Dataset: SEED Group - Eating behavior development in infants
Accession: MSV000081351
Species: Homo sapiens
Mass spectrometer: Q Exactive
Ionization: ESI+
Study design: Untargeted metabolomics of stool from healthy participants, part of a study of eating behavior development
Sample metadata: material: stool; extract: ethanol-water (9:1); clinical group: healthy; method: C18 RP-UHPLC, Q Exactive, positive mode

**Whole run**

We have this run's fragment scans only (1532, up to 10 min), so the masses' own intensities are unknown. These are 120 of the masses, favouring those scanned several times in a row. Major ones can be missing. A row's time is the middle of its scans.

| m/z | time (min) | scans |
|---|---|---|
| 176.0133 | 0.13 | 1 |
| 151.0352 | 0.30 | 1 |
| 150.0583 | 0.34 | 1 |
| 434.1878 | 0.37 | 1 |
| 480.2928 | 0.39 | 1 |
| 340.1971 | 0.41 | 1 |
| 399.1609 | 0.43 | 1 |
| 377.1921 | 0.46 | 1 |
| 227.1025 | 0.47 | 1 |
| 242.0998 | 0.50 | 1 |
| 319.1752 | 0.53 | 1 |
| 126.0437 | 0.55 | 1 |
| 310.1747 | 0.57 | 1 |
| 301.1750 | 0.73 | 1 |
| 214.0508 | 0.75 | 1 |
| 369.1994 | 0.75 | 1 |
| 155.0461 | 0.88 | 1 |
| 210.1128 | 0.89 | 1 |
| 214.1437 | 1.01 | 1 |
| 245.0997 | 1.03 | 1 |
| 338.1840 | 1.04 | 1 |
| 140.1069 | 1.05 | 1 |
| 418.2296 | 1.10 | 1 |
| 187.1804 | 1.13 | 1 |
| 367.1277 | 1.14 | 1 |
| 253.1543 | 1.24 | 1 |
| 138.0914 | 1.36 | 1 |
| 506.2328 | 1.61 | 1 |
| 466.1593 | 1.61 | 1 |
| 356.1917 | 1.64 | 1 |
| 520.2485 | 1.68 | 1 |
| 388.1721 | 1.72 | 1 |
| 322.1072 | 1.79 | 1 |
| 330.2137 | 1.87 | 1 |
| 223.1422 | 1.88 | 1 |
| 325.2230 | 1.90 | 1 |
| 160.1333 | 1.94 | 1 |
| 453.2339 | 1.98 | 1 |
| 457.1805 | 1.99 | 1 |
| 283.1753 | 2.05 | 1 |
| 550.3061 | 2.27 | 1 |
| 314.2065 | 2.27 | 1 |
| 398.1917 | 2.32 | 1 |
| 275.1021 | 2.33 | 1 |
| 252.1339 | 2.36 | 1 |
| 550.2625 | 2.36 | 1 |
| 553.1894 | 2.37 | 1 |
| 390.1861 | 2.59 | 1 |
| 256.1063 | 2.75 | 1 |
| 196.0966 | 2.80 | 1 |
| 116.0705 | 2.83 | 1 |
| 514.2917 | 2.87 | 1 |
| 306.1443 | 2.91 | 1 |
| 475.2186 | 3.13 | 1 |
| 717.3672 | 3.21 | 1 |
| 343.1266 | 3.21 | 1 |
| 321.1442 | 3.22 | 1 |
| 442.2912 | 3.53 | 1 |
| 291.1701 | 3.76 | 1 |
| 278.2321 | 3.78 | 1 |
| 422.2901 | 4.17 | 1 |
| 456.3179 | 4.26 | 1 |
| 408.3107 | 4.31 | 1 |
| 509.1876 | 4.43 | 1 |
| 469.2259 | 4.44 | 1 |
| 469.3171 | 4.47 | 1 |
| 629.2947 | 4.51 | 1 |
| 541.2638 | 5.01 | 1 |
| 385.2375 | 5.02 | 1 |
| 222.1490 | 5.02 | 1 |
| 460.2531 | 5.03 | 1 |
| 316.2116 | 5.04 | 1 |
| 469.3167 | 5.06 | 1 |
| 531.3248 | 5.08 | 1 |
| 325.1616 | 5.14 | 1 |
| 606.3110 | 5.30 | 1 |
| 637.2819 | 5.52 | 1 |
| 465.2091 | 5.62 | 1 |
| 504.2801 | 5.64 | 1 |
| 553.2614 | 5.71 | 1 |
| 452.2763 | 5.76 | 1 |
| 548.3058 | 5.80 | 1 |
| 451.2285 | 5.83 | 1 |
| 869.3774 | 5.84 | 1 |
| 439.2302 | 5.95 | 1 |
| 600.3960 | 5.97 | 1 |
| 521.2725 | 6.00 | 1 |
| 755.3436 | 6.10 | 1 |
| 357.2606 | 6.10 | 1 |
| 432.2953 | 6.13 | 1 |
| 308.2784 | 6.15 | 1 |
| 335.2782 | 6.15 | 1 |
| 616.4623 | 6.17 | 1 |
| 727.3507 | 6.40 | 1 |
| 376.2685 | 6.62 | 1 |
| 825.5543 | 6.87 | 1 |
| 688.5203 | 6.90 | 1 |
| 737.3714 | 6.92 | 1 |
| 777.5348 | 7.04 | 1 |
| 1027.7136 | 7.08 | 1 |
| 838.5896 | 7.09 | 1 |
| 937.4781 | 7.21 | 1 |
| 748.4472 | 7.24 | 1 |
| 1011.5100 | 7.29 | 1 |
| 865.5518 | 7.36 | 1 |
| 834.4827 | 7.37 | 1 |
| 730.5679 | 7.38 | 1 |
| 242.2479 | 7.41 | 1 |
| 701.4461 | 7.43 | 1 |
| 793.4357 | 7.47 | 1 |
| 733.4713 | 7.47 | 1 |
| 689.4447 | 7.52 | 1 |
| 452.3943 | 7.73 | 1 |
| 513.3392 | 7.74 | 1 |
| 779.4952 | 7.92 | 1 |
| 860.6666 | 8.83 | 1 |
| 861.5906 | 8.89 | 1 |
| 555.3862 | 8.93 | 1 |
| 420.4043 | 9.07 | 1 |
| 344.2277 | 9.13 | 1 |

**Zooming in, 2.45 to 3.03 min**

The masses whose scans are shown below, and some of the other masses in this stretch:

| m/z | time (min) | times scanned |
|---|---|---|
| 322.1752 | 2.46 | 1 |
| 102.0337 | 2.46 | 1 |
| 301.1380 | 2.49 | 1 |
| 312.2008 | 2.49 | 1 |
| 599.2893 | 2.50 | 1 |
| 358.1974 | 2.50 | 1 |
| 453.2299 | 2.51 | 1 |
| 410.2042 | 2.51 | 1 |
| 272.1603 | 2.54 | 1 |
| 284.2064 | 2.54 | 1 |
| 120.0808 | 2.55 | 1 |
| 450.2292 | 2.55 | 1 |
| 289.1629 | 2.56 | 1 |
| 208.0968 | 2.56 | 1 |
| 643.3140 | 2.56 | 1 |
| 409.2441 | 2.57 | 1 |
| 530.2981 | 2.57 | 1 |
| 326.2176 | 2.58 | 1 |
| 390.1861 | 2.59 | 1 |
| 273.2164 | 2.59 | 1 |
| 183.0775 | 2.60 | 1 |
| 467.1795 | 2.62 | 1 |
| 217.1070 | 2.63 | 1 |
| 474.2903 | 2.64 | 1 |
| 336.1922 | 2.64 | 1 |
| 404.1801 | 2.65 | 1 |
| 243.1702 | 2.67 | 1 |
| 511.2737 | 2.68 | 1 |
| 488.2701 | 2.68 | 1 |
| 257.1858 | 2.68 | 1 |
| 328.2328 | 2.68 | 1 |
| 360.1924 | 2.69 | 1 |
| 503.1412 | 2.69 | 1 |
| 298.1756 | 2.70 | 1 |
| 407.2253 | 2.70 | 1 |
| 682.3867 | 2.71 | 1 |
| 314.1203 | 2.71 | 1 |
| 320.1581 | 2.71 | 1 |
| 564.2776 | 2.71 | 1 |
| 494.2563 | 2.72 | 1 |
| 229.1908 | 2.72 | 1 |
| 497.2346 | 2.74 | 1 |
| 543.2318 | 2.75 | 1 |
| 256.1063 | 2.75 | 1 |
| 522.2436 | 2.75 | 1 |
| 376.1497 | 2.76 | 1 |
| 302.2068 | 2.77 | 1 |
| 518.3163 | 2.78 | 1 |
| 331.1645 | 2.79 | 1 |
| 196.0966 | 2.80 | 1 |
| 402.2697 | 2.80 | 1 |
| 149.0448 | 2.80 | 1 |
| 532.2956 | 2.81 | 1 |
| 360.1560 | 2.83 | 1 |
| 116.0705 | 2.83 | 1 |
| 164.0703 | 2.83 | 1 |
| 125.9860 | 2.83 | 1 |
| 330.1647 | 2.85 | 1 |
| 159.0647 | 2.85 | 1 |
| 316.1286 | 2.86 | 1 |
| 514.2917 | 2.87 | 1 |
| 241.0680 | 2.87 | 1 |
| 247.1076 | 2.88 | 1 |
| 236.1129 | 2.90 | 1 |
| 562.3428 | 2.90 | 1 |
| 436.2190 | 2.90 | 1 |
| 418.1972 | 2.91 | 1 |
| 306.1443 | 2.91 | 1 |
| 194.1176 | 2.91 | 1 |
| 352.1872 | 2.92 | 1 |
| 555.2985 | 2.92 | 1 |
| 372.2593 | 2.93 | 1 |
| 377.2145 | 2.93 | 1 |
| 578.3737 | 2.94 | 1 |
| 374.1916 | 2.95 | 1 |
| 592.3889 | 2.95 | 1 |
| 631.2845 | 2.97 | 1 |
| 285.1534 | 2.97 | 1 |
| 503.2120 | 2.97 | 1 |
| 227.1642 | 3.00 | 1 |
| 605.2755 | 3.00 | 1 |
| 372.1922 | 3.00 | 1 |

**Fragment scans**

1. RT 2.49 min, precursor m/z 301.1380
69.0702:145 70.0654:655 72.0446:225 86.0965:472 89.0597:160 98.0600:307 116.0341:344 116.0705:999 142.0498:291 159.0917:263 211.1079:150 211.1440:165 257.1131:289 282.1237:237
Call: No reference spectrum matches. Candidate ion formulas, none certain: C13H21N2O6+ 0.75. If right, neutral C13H20N2O6, [M+H]+. Small ions: 116.0705 C5H10NO2+, 116.0341 C4H6NO3+, 98.0600 C5H8NO+, 86.0965 C5H12N+, 70.0654 C4H8N+. Commonly read as 86.0965 (leucine or isoleucine immonium), 70.0654 (proline immonium), though other structures fit.

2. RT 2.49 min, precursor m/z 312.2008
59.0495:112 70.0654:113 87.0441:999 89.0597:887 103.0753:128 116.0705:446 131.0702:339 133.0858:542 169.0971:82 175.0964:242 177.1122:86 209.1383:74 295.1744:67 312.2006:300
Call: Ion formula C13H30NO7+; adduct and structure open. (p = 1.00)

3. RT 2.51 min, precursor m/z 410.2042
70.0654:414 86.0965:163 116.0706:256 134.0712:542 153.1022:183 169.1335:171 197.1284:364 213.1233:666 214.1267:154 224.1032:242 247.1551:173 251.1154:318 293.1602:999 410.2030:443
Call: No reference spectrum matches. Formula: undetermined. Small ions: 169.1335 C9H17N2O+, 153.1022 C8H13N2O+, 134.0712 C7H8N3+, 116.0706 C5H10NO2+, 70.0654 C4H8N+. Commonly read as 70.0654 (proline immonium), though other structures fit.

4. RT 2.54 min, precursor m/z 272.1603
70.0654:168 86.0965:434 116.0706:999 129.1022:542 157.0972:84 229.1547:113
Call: Level 3: related to the [M+H]+ ion of Valylproline, CC(C)C(N)C(=O)N1CCCC1C(=O)O, with +C2H3NO (+57.0215 Da). 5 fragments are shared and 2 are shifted. Ion C12H22N3O4+, neutral C12H21N3O4. The scaffold is a hypothesis.

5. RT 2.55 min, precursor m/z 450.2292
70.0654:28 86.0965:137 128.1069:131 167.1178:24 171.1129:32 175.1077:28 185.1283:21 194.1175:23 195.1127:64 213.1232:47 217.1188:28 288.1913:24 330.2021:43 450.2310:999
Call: Best ion formula, uncertain: C18H37NNaO10+. This ion alone may not settle the call. (p = 0.66)

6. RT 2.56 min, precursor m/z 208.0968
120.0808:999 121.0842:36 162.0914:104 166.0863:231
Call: Neutral formula C11H13NO3 ([M+H]+); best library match N-acetylphenylalanine, SMILES CC(=O)NC(Cc1ccccc1)C(=O)O. (Carboxylic acids and derivatives)

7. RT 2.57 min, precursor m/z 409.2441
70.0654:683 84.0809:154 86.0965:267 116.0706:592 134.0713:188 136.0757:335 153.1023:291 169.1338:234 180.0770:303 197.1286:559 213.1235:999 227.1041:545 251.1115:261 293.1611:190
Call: Ion C20H33N4O5+, likely [M+H]+ of C20H32N4O5; structure open. (p = 0.75).
Structure candidates for C20H32N4O5 [M+H]+, most likely first:
  0.11 CC(C)C(N)C(=O)N1CCCC1C(=O)N1CCCC1C(=O)N1CCCC1C(=O)O (in silico)
  0.04 CC(C)C(NC(=O)C1CCCN1)C(=O)N1CCCC1C(=O)N1CCCC1C(=O)O (in silico)
  0.85 other

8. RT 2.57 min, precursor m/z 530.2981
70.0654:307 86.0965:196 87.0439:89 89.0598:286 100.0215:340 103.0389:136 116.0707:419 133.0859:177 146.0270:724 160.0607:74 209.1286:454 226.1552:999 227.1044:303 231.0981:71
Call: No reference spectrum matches. Formula: undetermined. Small ions: 116.0707 C5H10NO2+, 103.0389 C4H7O3+, 89.0598 C4H9O2+, 86.0965 C5H12N+, 70.0654 C4H8N+. Commonly read as 89.0598 (polyethylene glycol unit), 86.0965 (leucine or isoleucine immonium), 70.0654 (proline immonium), though other structures fit.

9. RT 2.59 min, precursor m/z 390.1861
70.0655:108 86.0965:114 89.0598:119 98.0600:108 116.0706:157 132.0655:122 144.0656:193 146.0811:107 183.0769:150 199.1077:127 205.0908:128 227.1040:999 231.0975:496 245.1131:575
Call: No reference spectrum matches. Formula: undetermined. Small ions: 144.0656 C6H10NO3+, 132.0655 C5H10NO3+, 116.0706 C5H10NO2+, 89.0598 C4H9O2+, 86.0965 C5H12N+.

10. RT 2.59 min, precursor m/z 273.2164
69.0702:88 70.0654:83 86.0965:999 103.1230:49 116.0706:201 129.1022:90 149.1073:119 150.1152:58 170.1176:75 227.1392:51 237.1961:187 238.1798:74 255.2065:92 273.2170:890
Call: Ion C14H29N2O3+, likely [M+H]+ of C14H28N2O3; structure open. (p = 0.95). Class: Fatty Acyls.
Structure candidates for C14H28N2O3 [M+H]+, most likely first:
  0.20 NCCCCCNC(=O)CCCCCCCC(=O)O (in silico)
  0.80 other

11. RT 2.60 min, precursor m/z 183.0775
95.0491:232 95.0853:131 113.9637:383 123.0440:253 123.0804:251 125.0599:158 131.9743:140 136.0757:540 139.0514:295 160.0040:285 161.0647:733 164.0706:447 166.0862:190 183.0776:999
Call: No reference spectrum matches. Formula: undetermined. Small ions: 136.0757 C8H10NO+, 125.0599 C7H9O2+, 123.0440 C7H7O2+, 95.0853 C7H11+, 95.0491 C6H7O+. Commonly read as 136.0757 (tyrosine immonium), though other structures fit.

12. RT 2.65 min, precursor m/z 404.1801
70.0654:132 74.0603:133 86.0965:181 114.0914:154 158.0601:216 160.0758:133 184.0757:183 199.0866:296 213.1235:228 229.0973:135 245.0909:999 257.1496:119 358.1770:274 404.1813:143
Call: Ion C20H26N3O6+, likely [M+H]+ of C20H25N3O6; structure open. (p = 0.81)

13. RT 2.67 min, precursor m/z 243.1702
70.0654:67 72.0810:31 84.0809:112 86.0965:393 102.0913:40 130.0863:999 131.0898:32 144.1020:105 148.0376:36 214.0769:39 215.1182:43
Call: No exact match. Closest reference: H-Ile-Pro-OH, CCC(C)C(N)C(=O)N1CCCC1C(=O)O ([M+H]+ 229.1547), shifted by +14.0157 (+CH2). 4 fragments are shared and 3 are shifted. So [M+H]+ of C12H22N2O3. Most simply one more CH2 (methylated form or homolog), position undetermined. The link is tentative.

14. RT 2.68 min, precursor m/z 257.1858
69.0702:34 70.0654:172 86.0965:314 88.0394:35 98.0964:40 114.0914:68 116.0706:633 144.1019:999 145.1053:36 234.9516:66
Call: Ion C13H25N2O3+, likely [M+H]+ of C13H24N2O3; structure open. (p = 0.88) Class: Carboxylic acids and derivatives.

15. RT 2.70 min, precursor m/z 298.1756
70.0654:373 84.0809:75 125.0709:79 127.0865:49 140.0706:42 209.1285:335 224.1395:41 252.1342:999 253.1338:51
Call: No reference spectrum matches. Candidate ion formulas, none certain: C14H24N3O4+ 0.89. If right, neutral C14H23N3O4, [M+H]+. Neutral losses: C2H6O to 252.1342. Small ions: 125.0709 C6H9N2O+, 84.0809 C5H10N+, 70.0654 C4H8N+. Commonly read as 70.0654 (proline immonium), though other structures fit.

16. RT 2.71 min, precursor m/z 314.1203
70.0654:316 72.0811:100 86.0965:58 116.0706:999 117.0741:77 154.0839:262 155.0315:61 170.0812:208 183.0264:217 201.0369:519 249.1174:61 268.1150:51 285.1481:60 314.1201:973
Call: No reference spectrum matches. Candidate ion formulas, none certain: C18H20NO2S+ 0.30; C12H21NNaO7+ 0.14. Small ions: 170.0812 C8H12NO3+, 116.0706 C5H10NO2+, 86.0965 C5H12N+, 72.0811 C4H10N+, 70.0654 C4H8N+. Commonly read as 70.0654 (proline immonium), though other structures fit.

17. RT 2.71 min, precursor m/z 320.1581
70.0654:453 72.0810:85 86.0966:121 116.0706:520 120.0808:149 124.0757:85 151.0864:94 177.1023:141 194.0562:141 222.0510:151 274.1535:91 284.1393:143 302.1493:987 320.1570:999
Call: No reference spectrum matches. Formula: undetermined. Small ions: 151.0864 C8H11N2O+, 120.0808 C8H10N+, 116.0706 C5H10NO2+, 86.0966 C5H12N+, 70.0654 C4H8N+. Commonly read as 120.0808 (phenylalanine immonium), 70.0654 (proline immonium), though other structures fit.

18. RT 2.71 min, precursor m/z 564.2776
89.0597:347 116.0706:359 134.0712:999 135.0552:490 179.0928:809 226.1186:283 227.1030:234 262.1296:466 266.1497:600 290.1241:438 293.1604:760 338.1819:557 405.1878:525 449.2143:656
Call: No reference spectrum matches. Formula: undetermined. Small ions: 134.0712 C7H8N3+, 116.0706 C5H10NO2+, 89.0597 C4H9O2+. Commonly read as 89.0597 (polyethylene glycol unit), though other structures fit.

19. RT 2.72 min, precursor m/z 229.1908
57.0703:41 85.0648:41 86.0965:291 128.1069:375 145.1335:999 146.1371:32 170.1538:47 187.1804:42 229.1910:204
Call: Ion C12H25N2O2+, likely [M+H]+ of C12H24N2O2; structure open. (p = 0.99). Class: Carboximidic acids and derivatives.
Structure candidates for C12H24N2O2 [M+H]+, most likely first:
  0.16 CCCCC(=O)NCCCCCNC(C)=O (in silico)
  0.07 CC(=O)NCCCCCNC(=O)CC(C)C (in silico)
  0.77 other

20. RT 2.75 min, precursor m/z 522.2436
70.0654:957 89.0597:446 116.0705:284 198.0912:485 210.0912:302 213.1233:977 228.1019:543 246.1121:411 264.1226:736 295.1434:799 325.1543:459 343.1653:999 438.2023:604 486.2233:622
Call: Ion C25H36N3O9+, likely [M+H]+ of C25H35N3O9; structure open. (p = 0.91). Class: Carboxylic acids and derivatives.
Structure candidates for C25H35N3O9 [M+H]+, most likely first:
  0.14 O=C(CNC(Cc1ccccc1)C(=O)N1CCCC1C(=O)N1CCCC1C(=O)O)C(O)C(O)C(O)CO (in silico)
  0.04 O=C(O)C1CCCN1C(=O)C1CCCN1C(=O)C(Cc1ccccc1)NCC1(O)OC(CO)C(O)C1O (in silico)
  0.82 other

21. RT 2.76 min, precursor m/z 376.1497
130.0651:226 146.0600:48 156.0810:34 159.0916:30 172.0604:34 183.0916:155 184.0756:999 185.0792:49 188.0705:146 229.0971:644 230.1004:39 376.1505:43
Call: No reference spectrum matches. Candidate ion formulas, none certain: C18H22N3O6+ 0.89. If right, neutral C18H21N3O6, [M+H]+. Small ions: 130.0651 C9H8N+. Commonly read as 130.0651 (indole methylene), though other structures fit.

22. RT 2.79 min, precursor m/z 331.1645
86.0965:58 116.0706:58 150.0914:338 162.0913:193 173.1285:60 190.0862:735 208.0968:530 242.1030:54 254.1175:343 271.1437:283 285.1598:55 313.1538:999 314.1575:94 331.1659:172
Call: Ion C18H23N2O4+, likely [M+H]+ of C18H22N2O4; structure open. (p = 0.97)

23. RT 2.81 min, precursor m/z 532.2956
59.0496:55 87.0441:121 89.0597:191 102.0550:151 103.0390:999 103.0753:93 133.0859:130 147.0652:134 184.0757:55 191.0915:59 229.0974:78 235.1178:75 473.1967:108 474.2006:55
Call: Ion C22H46NO13+, likely [M+NH4]+ of C22H42O13; structure open. (p = 0.95). Class: Carboxylic acids and derivatives.
Structure candidates for C22H42O13 [M+NH4]+, most likely first:
  0.21 COC(=O)CCOCCOCCOCCOCCOCCOCCOCCOCCOCC(=O)O
  0.18 O=CCOCCOCCOCCOCCOCCOCCOCCOCCOCCOCC(=O)O
  0.06 COC(=O)COCCOCCOCCOCCOCCOCCOCCOCCOCC(=O)OC
  0.06 CC(=O)OCCOCCOCCOCCOCCOCCOCCOCCOCCOCC(=O)O
  0.49 other

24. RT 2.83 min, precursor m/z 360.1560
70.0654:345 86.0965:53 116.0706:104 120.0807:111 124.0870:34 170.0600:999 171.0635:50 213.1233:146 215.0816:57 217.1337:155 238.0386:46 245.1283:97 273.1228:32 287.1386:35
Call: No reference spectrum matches. Candidate ion formulas, none certain: C18H22N3O5+ 0.30. Small ions: 120.0807 C8H10N+, 116.0706 C5H10NO2+, 86.0965 C5H12N+, 70.0654 C4H8N+. Commonly read as 70.0654 (proline immonium), though other structures fit.

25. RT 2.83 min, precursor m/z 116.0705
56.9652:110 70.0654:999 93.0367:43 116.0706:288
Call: Tentatively Proline, O=C(O)C1CCCN1 or a related isomer (C5H9NO2, [M+H]+). (p = 0.61). Class: Carboxylic acids and derivatives.
Structure candidates for C5H9NO2 [M+H]+, most likely first:
  0.22 Proline, O=C(O)C1CCCN1
  0.78 other

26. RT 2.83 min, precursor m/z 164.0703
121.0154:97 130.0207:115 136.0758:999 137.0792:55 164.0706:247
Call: Ion formula C9H10NO2+; adduct and structure open. (p = 0.99)

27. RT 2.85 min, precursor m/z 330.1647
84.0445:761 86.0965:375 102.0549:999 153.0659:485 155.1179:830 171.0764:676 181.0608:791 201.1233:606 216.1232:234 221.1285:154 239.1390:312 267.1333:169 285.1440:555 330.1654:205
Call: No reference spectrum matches. Formula: undetermined. Neutral losses: CH3NO to 285.1440, C5H7NO3 to 201.1233. Small ions: 171.0764 C7H11N2O3+, 155.1179 C8H15N2O+, 153.0659 C7H9N2O2+, 102.0549 C4H8NO2+, 84.0445 C4H6NO+. Commonly read as 84.0445 (glutamate or glutamine fragment), though other structures fit.

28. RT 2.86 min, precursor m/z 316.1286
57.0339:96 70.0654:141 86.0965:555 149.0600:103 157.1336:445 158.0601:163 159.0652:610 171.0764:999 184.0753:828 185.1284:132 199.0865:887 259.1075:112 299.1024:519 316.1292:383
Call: Formula C16H17N3O4 ([M+H]+), rings plus double bonds: 10. No structure assigned.

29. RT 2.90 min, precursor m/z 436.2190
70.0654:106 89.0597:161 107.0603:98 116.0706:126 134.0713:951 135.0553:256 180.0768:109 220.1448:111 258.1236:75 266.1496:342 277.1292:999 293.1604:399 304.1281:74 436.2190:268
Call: Ion C20H30N5O6+, likely [M+H]+ of C20H29N5O6; structure open. (p = 0.90) Class: Carboxylic acids and derivatives.

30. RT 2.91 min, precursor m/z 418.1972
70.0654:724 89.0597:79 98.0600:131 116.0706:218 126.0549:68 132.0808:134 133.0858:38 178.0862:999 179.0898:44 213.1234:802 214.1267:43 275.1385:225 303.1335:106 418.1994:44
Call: Ion C21H28N3O6+, likely [M+H]+ of C21H27N3O6; structure open. (p = 0.98)

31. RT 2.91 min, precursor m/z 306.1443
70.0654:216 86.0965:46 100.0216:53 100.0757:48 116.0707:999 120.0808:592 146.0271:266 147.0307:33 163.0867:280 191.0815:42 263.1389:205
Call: Ion C15H20N3O4+, likely [M+H]+ of C15H19N3O4; structure open. (p = 0.99). Class: Carboxylic acids and derivatives.
Structure candidates for C15H19N3O4 [M+H]+, most likely first:
  0.24 NC(=O)NC(Cc1ccccc1)C(=O)N1CCCC1C(=O)O (in silico)
  0.76 other

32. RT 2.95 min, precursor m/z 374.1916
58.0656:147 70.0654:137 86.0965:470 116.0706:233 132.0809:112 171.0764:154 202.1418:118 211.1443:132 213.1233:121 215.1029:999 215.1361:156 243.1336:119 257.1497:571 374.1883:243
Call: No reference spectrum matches. Candidate ion formulas, none certain: C16H28N3O7+ 0.55. If right, neutral C16H27N3O7, [M+H]+. Small ions: 171.0764 C7H11N2O3+, 116.0706 C5H10NO2+, 86.0965 C5H12N+, 70.0654 C4H8N+, 58.0656 C3H8N+. Commonly read as 86.0965 (leucine or isoleucine immonium), though other structures fit.

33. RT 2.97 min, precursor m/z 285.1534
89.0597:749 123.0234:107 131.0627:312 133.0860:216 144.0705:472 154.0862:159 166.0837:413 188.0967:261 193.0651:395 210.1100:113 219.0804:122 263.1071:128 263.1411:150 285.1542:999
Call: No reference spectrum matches. Formula: undetermined. Small ions: 89.0597 C4H9O2+. Commonly read as 89.0597 (polyethylene glycol unit), though other structures fit.

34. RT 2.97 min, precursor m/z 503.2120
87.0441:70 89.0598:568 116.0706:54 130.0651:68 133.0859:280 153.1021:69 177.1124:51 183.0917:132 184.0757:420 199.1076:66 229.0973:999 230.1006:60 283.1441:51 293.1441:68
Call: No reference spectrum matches. Formula: undetermined. Small ions: 153.1021 C8H13N2O+, 130.0651 C9H8N+, 116.0706 C5H10NO2+, 89.0598 C4H9O2+, 87.0441 C4H7O2+. Commonly read as 89.0598 (polyethylene glycol unit), though other structures fit.

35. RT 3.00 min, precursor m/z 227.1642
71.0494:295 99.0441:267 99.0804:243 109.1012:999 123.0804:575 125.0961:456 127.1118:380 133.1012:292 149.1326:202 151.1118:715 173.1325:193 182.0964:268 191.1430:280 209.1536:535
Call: Ion C13H23O3+, likely [M+H]+ of C13H22O3; structure open. (p = 0.89).
Structure candidates for C13H22O3 [M+H]+, most likely first:
  0.19 6,6-dimethyl-2,5,10-undecanetrione, CC(=O)CCCC(C)(C)C(=O)CCC(C)=O
  0.81 other

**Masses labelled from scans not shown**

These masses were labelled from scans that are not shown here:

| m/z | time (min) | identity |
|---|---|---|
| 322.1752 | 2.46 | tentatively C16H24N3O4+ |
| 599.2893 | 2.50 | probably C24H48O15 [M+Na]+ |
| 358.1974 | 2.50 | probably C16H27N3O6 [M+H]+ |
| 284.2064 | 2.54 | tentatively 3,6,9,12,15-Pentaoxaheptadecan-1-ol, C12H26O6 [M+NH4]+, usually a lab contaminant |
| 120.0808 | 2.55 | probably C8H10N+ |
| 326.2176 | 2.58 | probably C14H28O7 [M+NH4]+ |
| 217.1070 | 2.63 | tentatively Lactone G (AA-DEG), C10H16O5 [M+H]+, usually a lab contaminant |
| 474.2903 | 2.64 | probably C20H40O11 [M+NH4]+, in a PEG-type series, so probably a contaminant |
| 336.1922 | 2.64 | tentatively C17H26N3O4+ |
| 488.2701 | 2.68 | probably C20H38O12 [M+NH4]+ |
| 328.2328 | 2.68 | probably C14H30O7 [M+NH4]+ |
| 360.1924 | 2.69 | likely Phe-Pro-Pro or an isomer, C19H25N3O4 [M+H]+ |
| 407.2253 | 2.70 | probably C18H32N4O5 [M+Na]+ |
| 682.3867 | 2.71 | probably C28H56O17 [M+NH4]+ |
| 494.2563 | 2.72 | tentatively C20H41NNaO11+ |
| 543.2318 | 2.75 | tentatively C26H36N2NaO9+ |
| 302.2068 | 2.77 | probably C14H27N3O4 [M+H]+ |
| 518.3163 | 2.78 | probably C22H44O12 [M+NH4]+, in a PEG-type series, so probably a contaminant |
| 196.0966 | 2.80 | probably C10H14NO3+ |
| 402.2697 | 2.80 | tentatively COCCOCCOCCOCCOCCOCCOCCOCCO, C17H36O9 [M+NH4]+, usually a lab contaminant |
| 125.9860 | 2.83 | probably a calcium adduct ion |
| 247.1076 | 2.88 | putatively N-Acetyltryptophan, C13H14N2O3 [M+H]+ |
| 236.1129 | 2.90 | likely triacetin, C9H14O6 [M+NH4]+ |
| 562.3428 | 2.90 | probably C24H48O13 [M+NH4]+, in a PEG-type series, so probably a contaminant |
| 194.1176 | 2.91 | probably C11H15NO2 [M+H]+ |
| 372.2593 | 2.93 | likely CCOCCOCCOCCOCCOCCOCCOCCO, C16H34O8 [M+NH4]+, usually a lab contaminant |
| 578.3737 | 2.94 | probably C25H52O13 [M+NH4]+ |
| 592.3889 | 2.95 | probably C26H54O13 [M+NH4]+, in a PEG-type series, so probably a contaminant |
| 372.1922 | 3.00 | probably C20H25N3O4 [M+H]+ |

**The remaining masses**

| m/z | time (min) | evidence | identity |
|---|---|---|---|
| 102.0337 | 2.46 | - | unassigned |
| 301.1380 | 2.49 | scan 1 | unassigned |
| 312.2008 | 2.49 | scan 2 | C13H30NO7+ |
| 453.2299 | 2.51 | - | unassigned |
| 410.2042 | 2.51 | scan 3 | unassigned |
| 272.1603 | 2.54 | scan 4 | probably C12H21N3O4 [M+H]+ |
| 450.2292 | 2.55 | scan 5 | tentatively C18H37NNaO10+ |
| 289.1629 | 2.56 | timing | probably [M+Na]+ of the molecule that gives 284.2064 (tentatively 3,6,9,12,15-Pentaoxaheptadecan-1-ol), usually a lab contaminant |
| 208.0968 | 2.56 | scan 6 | putatively N-acetylphenylalanine, C11H13NO3 [M+H]+ |
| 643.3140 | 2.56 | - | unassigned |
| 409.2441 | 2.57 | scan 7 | probably C20H32N4O5 [M+H]+ |
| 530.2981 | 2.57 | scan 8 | unassigned |
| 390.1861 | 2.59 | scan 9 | unassigned |
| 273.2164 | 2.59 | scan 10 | probably C14H28N2O3 [M+H]+ |
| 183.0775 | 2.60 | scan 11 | unassigned |
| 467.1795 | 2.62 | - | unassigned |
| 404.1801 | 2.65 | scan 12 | probably C20H25N3O6 [M+H]+ |
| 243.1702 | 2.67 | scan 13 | probably C12H22N2O3 [M+H]+ |
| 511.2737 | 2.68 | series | probably a PEG-type polymer or detergent, in a series 44.026 Da apart in neutral mass |
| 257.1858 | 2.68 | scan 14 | probably C13H24N2O3 [M+H]+ |
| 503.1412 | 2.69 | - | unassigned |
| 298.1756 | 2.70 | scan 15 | unassigned |
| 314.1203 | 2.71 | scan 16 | unassigned |
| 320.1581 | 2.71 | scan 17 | unassigned |
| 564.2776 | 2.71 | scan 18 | unassigned |
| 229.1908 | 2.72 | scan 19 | probably C12H24N2O2 [M+H]+ |
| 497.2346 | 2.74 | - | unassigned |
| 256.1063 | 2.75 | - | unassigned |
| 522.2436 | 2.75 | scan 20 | probably C25H35N3O9 [M+H]+ |
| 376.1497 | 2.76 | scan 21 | unassigned |
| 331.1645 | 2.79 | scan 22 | probably C18H22N2O4 [M+H]+ |
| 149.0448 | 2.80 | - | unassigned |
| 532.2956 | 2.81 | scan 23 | probably C22H42O13 [M+NH4]+ |
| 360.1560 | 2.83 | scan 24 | unassigned |
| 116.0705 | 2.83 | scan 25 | tentatively Proline or an isomer, C5H9NO2 [M+H]+ |
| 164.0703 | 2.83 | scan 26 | C9H10NO2+ |
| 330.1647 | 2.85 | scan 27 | unassigned |
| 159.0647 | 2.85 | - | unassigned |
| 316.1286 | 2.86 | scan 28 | probably C16H17N3O4 [M+H]+ |
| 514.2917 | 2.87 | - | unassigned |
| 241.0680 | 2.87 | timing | probably [M+Na]+ of the molecule that gives 236.1129 (likely triacetin) |
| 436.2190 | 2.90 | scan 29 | probably C20H29N5O6 [M+H]+ |
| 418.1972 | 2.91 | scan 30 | probably C21H27N3O6 [M+H]+ |
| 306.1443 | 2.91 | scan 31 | probably C15H19N3O4 [M+H]+ |
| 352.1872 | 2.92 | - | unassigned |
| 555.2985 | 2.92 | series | probably a PEG-type polymer or detergent, in a series 44.026 Da apart in neutral mass |
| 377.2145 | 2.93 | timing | probably [M+Na]+ of the molecule that gives 372.2593 (likely CCOCCOCCOCCOCCOCCOCCOCCO), usually a lab contaminant |
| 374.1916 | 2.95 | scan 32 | unassigned |
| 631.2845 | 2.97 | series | probably a PEG-type polymer or detergent, in a series 44.026 Da apart in neutral mass |
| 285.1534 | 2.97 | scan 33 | unassigned |
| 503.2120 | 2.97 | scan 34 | unassigned |
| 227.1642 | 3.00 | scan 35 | probably C13H22O3 [M+H]+ |
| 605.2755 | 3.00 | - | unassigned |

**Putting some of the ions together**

- At 2.54 min, 2 masses probably come from one molecule, tentatively 3,6,9,12,15-Pentaoxaheptadecan-1-ol (C12H26O6), usually a lab contaminant: 284.2064 [M+NH4]+ and 289.1629 [M+Na]+.
- At 2.90 min, 2 masses probably come from one molecule, likely triacetin (C9H14O6): 236.1129 [M+NH4]+ and 241.0680 [M+Na]+.
- At 2.93 min, 2 masses probably come from one molecule, likely CCOCCOCCOCCOCCOCCOCCOCCO (C16H34O8), usually a lab contaminant: 372.2593 [M+NH4]+ and 377.2145 [M+Na]+.